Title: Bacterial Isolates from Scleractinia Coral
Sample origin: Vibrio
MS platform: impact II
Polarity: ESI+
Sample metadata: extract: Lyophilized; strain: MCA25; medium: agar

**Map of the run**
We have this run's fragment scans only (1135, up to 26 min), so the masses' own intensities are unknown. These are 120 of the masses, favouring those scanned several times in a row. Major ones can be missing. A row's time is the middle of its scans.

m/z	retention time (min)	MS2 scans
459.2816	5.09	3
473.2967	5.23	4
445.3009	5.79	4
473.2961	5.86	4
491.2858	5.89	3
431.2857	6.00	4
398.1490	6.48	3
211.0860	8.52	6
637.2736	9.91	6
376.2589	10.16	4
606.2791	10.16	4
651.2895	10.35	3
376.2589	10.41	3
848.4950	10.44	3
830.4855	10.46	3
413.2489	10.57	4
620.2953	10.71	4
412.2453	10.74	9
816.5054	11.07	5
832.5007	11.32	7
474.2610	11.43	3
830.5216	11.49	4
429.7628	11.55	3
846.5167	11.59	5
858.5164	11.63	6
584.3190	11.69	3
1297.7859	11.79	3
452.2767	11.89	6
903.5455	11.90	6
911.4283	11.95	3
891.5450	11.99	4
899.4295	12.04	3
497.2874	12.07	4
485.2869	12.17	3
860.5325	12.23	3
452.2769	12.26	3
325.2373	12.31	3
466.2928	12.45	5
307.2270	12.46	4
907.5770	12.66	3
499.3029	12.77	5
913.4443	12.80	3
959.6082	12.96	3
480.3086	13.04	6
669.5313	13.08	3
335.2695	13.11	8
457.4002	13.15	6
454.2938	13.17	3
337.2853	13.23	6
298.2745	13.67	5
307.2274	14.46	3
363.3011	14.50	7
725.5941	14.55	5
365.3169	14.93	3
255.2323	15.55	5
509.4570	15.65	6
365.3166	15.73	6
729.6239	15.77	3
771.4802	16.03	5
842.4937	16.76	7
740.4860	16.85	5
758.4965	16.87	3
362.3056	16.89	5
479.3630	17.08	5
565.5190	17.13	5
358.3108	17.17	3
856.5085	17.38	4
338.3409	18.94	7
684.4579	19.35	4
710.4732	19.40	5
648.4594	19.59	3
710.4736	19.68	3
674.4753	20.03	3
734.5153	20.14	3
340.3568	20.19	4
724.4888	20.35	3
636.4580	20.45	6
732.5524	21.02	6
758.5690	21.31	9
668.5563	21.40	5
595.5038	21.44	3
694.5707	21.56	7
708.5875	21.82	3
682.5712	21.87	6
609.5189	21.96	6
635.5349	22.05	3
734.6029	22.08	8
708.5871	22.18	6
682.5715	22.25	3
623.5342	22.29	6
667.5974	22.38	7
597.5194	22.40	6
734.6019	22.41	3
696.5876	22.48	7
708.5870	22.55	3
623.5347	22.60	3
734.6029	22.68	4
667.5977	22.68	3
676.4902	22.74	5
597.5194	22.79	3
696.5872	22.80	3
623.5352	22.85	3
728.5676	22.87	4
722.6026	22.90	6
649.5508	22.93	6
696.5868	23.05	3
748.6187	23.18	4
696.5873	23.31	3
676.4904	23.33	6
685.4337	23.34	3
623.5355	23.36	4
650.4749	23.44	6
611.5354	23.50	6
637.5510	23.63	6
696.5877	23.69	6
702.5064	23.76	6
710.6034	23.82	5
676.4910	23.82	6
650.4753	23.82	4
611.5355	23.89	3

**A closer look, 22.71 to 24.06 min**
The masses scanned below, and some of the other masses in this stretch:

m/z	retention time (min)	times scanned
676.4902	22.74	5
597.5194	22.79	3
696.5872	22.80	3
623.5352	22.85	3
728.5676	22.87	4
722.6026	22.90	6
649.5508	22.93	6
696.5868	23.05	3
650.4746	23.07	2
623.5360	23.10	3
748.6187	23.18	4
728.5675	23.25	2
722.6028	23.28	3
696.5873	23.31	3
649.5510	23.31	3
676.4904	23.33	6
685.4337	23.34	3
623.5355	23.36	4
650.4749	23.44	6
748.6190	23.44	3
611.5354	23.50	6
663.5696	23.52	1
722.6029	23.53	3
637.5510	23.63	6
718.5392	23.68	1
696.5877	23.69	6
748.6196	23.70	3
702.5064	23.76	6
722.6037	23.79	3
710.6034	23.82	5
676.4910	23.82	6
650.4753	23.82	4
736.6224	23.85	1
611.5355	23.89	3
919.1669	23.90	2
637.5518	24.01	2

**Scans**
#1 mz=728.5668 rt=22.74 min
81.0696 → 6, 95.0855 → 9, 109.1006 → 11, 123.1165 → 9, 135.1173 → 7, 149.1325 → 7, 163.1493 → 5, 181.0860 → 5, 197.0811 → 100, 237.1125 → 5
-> Candidate ion formulas, none certain: C41H78NO9+, score 0.57. Top candidate: [M+H]+ of C41H77NO9. Under C41H78NO9+: assigned product ions: 237.1125 C13H17O4+, 197.0811 C10H13O4+, 181.0860 C10H13O3+, 149.1325 C11H17+, 135.1173 C10H15+, 123.1165 C9H15+, 109.1006 C8H13+, 95.0855 C7H11+, 81.0696 C6H9+. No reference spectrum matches.

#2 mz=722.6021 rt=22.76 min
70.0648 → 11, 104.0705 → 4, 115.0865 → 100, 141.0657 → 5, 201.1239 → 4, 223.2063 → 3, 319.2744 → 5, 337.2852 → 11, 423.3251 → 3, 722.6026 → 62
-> Small ions: 115.0865 C5H11N2O+, 70.0648 C4H8N+. Formula: undetermined. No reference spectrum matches.

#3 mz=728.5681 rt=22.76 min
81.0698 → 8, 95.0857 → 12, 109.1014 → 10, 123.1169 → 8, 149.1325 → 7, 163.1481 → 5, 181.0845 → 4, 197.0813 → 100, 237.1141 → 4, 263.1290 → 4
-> Candidate ion formulas, none certain: C41H78NO9+, score 0.52. Top candidate: [M+H]+ of C41H77NO9. Under C41H78NO9+: peaks explained: 197.0813 C10H13O4+, 181.0845 C10H13O3+, 163.1481 C12H19+, 149.1325 C11H17+, 123.1169 C9H15+, 109.1014 C8H13+, 95.0857 C7H11+, 81.0698 C6H9+. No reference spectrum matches.

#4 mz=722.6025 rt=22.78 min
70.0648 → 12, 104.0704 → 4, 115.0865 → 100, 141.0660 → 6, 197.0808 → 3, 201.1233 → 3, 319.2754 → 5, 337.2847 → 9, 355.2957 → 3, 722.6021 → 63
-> Small ions: 115.0865 C5H11N2O+, 70.0648 C4H8N+. Formula: undetermined. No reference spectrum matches.

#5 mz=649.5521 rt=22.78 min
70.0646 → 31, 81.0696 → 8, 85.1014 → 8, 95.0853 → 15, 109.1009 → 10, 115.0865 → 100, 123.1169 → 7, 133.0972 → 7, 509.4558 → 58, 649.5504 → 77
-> Ion C39H73N2O5+, likely [M+H]+ of C39H72N2O5; structure open. (p = 0.90).
Possible structures for C39H72N2O5 [M+H]+ (probability): 0.06 CCCCCCC=CCCCCCCCC(=O)OC(C=CCCCCCCCC)CCCCCCC(=O)NC(CCCN)C(=O)O; 0.06 CCCCCC=CCC=CCCCCCCCC(=O)OC(CCCCCCCC)CCCCCCC(=O)NC(CCCN)C(=O)O; 0.88 something else
Fragment ions: m/z 70.0646 C4H8N+; m/z 81.0696 C6H9+; m/z 85.1014 C6H13+; m/z 95.0853 C7H11+; m/z 109.1009 C8H13+; m/z 115.0865 C5H11N2O+; m/z 123.1169 C9H15+; m/z 133.0972 C5H13N2O2+; m/z 509.4558 C32H61O4+; m/z 649.5504 C39H73N2O5+ precursor

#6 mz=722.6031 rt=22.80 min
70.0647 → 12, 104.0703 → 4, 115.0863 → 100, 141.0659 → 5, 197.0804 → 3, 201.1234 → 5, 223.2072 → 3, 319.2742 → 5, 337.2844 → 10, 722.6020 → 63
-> Small ions: 115.0863 C5H11N2O+, 70.0647 C4H8N+. Candidate ion formulas, none certain: C42H80N3O6+, score 0.08. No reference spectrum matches.

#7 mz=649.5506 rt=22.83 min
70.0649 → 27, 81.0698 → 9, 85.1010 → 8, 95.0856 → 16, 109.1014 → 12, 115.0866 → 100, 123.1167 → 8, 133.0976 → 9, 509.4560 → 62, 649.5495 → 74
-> Ion C39H73N2O5+, likely [M+H]+ of C39H72N2O5; structure open. (p = 0.90).
Possible structures for C39H72N2O5 [M+H]+ (probability): 0.06 CCCCCCC=CCCCCCCCC(=O)OC(C=CCCCCCCCC)CCCCCCC(=O)NC(CCCN)C(=O)O; 0.06 CCCCCC=CCC=CCCCCCCCC(=O)OC(CCCCCCCC)CCCCCCC(=O)NC(CCCN)C(=O)O; 0.88 something else
Fragment ions: m/z 70.0649 C4H8N+; m/z 81.0698 C6H9+; m/z 85.1010 C6H13+; m/z 95.0856 C7H11+; m/z 109.1014 C8H13+; m/z 115.0866 C5H11N2O+; m/z 123.1167 C9H15+; m/z 133.0976 C5H13N2O2+; m/z 509.4560 C32H61O4+; m/z 649.5495 C39H73N2O5+ precursor

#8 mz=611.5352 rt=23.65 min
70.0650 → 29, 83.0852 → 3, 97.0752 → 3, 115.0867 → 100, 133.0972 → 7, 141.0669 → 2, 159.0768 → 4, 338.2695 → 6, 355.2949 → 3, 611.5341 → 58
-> Ion C36H71N2O5+, likely [M+H]+ of C36H70N2O5; structure open. (p = 0.98).
Possible structures for C36H70N2O5 [M+H]+ (probability): 0.09 CCCCCCCCCCCCCCCC(=O)OC(CCCCCCC)CCCCCCC(=O)NC(CCCN)C(=O)O; 0.06 CCCCCCCCCCCCCCCC(=O)OC(CCCCCCCCCCCC)CC(=O)NC(CCCN)C(=O)O (in silico); 0.85 something else
Fragment ions: m/z 70.0650 C4H8N+; m/z 115.0867 C5H11N2O+; m/z 133.0972 C5H13N2O2+; m/z 338.2695 C20H36NO3+; m/z 611.5341 C36H71N2O5+ precursor

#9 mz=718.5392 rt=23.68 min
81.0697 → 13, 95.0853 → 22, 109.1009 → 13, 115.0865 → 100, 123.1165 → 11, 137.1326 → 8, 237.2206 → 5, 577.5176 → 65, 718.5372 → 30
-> Fragments are those of a phosphatidylethanolamine. Mass fits PE 34:1, C39H76NO8P, as [M+H]+.
Fragment ions: m/z 81.0697 C6H9+; m/z 95.0853 C7H11+; m/z 109.1009 C8H13+; m/z 123.1165 C9H15+; m/z 137.1326 C10H17+; m/z 237.2206 C16H29O+; m/z 577.5176 C37H69O4+; m/z 718.5372 C39H77NO8P+ precursor

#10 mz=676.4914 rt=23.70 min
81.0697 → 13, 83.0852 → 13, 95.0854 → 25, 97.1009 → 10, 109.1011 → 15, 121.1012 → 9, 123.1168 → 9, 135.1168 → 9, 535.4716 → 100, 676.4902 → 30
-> Level 3: PE 31:1 | C36H70NO8P | [M+H]+. Sum composition; the individual chains are not resolved.
Fragment ions: m/z 81.0697 C6H9+; m/z 83.0852 C6H11+; m/z 95.0854 C7H11+; m/z 97.1009 C7H13+; m/z 109.1011 C8H13+; m/z 121.1012 C9H13+; m/z 123.1168 C9H15+; m/z 135.1168 C10H15+; m/z 535.4716 C34H63O4+; m/z 676.4902 C36H71NO8P+ precursor

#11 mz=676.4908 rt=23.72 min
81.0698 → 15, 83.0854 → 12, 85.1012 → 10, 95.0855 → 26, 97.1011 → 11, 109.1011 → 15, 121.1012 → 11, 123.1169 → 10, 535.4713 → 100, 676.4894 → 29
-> Lipid: PE 31:1 (C36H70NO8P, [M+H]+).
Fragment ions: m/z 81.0698 C6H9+; m/z 83.0854 C6H11+; m/z 85.1012 C6H13+; m/z 95.0855 C7H11+; m/z 97.1011 C7H13+; m/z 109.1011 C8H13+; m/z 121.1012 C9H13+; m/z 123.1169 C9H15+; m/z 535.4713 C34H63O4+; m/z 676.4894 C36H71NO8P+ precursor

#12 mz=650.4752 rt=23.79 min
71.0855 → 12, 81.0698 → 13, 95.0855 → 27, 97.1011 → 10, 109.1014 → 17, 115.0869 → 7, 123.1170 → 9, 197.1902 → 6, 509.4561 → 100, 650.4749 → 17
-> Level 3: PE 29:0 | C34H68NO8P | [M+H]+.
Fragment ions: m/z 71.0855 C5H11+; m/z 81.0698 C6H9+; m/z 95.0855 C7H11+; m/z 97.1011 C7H13+; m/z 109.1014 C8H13+; m/z 123.1170 C9H15+; m/z 197.1902 C13H25O+; m/z 509.4561 C32H61O4+; m/z 650.4749 C34H69NO8P+ precursor

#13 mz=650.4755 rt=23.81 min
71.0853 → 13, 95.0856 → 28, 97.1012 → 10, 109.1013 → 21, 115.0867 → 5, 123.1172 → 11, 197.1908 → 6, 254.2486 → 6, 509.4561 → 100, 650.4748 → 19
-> Lipid: PE 29:0 (C34H68NO8P, [M+H]+).
Fragment ions: m/z 71.0853 C5H11+; m/z 95.0856 C7H11+; m/z 97.1012 C7H13+; m/z 109.1013 C8H13+; m/z 123.1172 C9H15+; m/z 197.1908 C13H25O+; m/z 254.2486 C16H32NO+; m/z 509.4561 C32H61O4+; m/z 650.4748 C34H69NO8P+ precursor

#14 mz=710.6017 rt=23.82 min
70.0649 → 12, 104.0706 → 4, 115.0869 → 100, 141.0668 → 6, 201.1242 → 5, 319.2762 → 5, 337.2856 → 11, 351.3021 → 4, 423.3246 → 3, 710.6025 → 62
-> Composition C41H80N3O6+; not identified further. (p = 0.91).
Fragment ions: m/z 70.0649 C4H8N+; m/z 104.0706 C4H10NO2+; m/z 115.0869 C5H11N2O+; m/z 141.0668 C6H9N2O2+; m/z 201.1242 C9H17N2O3+; m/z 319.2762 C20H35N2O+; m/z 337.2856 C20H37N2O2+; m/z 710.6025 C41H80N3O6+ precursor

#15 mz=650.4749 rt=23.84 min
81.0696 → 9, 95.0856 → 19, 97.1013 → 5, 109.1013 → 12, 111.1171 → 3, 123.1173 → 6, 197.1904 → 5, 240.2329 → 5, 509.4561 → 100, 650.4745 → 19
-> [M+H]+ of PE 29:0, C34H68NO8P (rule-based lipid annotation). Sum composition; the individual chains are not resolved.
Fragment ions: m/z 81.0696 C6H9+; m/z 95.0856 C7H11+; m/z 97.1013 C7H13+; m/z 109.1013 C8H13+; m/z 123.1173 C9H15+; m/z 197.1904 C13H25O+; m/z 240.2329 C15H30NO+; m/z 509.4561 C32H61O4+; m/z 650.4745 C34H69NO8P+ precursor

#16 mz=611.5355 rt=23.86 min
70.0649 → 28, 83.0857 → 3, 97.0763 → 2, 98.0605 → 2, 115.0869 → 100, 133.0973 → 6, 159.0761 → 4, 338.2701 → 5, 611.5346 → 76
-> Ion C36H71N2O5+, likely [M+H]+ of C36H70N2O5; structure open. (p = 0.97). Class: Carboxylic acids and derivatives.
Possible structures for C36H70N2O5 [M+H]+ (probability): 0.09 CCCCCCCCCCCCCCCC(=O)OC(CCCCCCC)CCCCCCC(=O)NC(CCCN)C(=O)O; 0.06 CCCCCCCCCCCCCCCC(=O)OC(CCCCCCCCCCCC)CC(=O)NC(CCCN)C(=O)O (in silico); 0.85 something else
Fragment ions: m/z 70.0649 C4H8N+; m/z 115.0869 C5H11N2O+; m/z 133.0973 C5H13N2O2+; m/z 338.2701 C20H36NO3+; m/z 611.5346 C36H71N2O5+ precursor

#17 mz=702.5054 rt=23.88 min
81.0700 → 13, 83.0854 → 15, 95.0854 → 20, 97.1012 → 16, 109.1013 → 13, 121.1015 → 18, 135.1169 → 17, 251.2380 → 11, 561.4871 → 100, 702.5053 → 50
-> phosphatidylethanolamine; PE 33:2; C38H72NO8P; [M+H]+. Only the total of carbons and double bonds is known.
Fragment ions: m/z 81.0700 C6H9+; m/z 83.0854 C6H11+; m/z 95.0854 C7H11+; m/z 97.1012 C7H13+; m/z 109.1013 C8H13+; m/z 121.1015 C9H13+; m/z 135.1169 C10H15+; m/z 251.2380 C17H31O+; m/z 561.4871 C36H65O4+; m/z 702.5053 C38H73NO8P+ precursor

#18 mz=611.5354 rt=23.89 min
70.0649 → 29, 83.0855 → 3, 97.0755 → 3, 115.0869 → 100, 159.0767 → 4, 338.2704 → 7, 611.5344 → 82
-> Ion C36H71N2O5+, likely [M+H]+ of C36H70N2O5; structure open. (p = 0.97).
Possible structures for C36H70N2O5 [M+H]+ (probability): 0.09 CCCCCCCCCCCCCCCC(=O)OC(CCCCCCC)CCCCCCC(=O)NC(CCCN)C(=O)O; 0.06 CCCCCCCCCCCCCCCC(=O)OC(CCCCCCCCCCCC)CC(=O)NC(CCCN)C(=O)O (in silico); 0.85 something else
Fragment ions: m/z 70.0649 C4H8N+; m/z 115.0869 C5H11N2O+; m/z 159.0767 C6H11N2O3+; m/z 338.2704 C20H36NO3+; m/z 611.5344 C36H71N2O5+ precursor

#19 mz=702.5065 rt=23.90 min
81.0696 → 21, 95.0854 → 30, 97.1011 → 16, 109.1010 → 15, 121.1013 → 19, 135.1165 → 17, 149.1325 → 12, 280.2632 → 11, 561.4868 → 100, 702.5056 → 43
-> Lipid: PE 33:2 (C38H72NO8P, [M+H]+).
Fragment ions: m/z 81.0696 C6H9+; m/z 95.0854 C7H11+; m/z 97.1011 C7H13+; m/z 109.1010 C8H13+; m/z 121.1013 C9H13+; m/z 135.1165 C10H15+; m/z 149.1325 C11H17+; m/z 280.2632 C18H34NO+; m/z 561.4868 C36H65O4+; m/z 702.5056 C38H73NO8P+ precursor

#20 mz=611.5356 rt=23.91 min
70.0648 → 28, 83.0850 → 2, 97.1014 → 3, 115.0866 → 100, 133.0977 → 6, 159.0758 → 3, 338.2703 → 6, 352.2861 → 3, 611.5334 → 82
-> Ion C36H71N2O5+, likely [M+H]+ of C36H70N2O5; structure open. (p = 0.98).
Possible structures for C36H70N2O5 [M+H]+ (probability): 0.09 CCCCCCCCCCCCCCCC(=O)OC(CCCCCCC)CCCCCCC(=O)NC(CCCN)C(=O)O; 0.06 CCCCCCCCCCCCCCCC(=O)OC(CCCCCCCCCCCC)CC(=O)NC(CCCN)C(=O)O (in silico); 0.85 something else
Fragment ions: m/z 70.0648 C4H8N+; m/z 115.0866 C5H11N2O+; m/z 133.0977 C5H13N2O2+; m/z 338.2703 C20H36NO3+; m/z 611.5334 C36H71N2O5+ precursor

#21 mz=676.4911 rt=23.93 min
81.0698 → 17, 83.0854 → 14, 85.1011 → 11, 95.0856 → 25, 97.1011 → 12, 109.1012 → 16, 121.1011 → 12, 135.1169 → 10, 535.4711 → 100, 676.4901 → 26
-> Lipid: PE 31:1 (C36H70NO8P, [M+H]+).
Fragment ions: m/z 81.0698 C6H9+; m/z 83.0854 C6H11+; m/z 85.1011 C6H13+; m/z 95.0856 C7H11+; m/z 97.1011 C7H13+; m/z 109.1012 C8H13+; m/z 121.1011 C9H13+; m/z 135.1169 C10H15+; m/z 535.4711 C34H63O4+; m/z 676.4901 C36H71NO8P+ precursor

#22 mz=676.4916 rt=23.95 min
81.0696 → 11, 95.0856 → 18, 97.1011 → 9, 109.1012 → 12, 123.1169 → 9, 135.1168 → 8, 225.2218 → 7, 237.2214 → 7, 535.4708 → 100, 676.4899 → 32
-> [M+H]+ of PE 31:1, C36H70NO8P (rule-based lipid annotation).
Fragment ions: m/z 81.0696 C6H9+; m/z 95.0856 C7H11+; m/z 97.1011 C7H13+; m/z 109.1012 C8H13+; m/z 123.1169 C9H15+; m/z 135.1168 C10H15+; m/z 225.2218 C15H29O+; m/z 237.2214 C16H29O+; m/z 535.4708 C34H63O4+; m/z 676.4899 C36H71NO8P+ precursor

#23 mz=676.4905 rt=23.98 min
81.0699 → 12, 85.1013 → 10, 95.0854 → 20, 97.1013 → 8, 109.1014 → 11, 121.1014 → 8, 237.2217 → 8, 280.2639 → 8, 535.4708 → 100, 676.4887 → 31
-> Fragments are those of a phosphatidylethanolamine. Mass fits PE 31:1, C36H70NO8P, as [M+H]+. Sum composition; the individual chains are not resolved.
Fragment ions: m/z 81.0699 C6H9+; m/z 85.1013 C6H13+; m/z 95.0854 C7H11+; m/z 97.1013 C7H13+; m/z 109.1014 C8H13+; m/z 121.1014 C9H13+; m/z 237.2217 C16H29O+; m/z 280.2639 C18H34NO+; m/z 535.4708 C34H63O4+; m/z 676.4887 C36H71NO8P+ precursor

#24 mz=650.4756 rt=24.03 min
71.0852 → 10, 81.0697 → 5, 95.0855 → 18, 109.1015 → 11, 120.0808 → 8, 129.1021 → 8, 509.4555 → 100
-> PE 29:0, C34H68NO8P, [M+H]+; phosphatidylethanolamine by its class-specific fragments.
Fragment ions: m/z 71.0852 C5H11+; m/z 81.0697 C6H9+; m/z 95.0855 C7H11+; m/z 109.1015 C8H13+; m/z 120.0808 C8H10N+; m/z 509.4555 C32H61O4+

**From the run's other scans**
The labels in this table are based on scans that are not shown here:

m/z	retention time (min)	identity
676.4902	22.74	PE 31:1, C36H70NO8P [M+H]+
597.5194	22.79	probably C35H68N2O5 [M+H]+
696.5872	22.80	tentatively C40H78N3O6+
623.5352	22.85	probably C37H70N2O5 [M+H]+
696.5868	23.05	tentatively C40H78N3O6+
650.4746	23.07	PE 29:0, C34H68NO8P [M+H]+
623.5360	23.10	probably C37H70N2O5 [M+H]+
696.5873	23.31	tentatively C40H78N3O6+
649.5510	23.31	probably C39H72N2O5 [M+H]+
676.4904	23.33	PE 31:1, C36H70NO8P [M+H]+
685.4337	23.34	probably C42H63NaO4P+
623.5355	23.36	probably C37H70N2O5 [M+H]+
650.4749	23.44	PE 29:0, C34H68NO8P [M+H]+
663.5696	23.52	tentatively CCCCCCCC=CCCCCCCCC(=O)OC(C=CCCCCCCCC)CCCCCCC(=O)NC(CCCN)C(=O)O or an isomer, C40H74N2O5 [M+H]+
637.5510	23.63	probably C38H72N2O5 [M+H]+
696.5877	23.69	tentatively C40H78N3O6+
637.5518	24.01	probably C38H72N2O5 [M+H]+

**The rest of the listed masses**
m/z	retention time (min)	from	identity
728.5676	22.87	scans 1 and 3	unknown
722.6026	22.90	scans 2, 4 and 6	unknown
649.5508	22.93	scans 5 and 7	probably C39H72N2O5 [M+H]+
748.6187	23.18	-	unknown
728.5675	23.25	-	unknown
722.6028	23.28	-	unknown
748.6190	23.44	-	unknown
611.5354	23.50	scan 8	probably C36H70N2O5 [M+H]+
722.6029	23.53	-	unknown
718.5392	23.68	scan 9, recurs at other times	PE 34:1, C39H76NO8P [M+H]+ (perhaps background, or a peak's tail)
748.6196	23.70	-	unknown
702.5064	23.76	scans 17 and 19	PE 33:2, C38H72NO8P [M+H]+
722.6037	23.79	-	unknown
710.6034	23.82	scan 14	C41H80N3O6+
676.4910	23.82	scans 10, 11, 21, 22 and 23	PE 31:1, C36H70NO8P [M+H]+
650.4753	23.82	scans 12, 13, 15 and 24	PE 29:0, C34H68NO8P [M+H]+
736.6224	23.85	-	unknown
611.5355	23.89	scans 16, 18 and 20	probably C36H70N2O5 [M+H]+
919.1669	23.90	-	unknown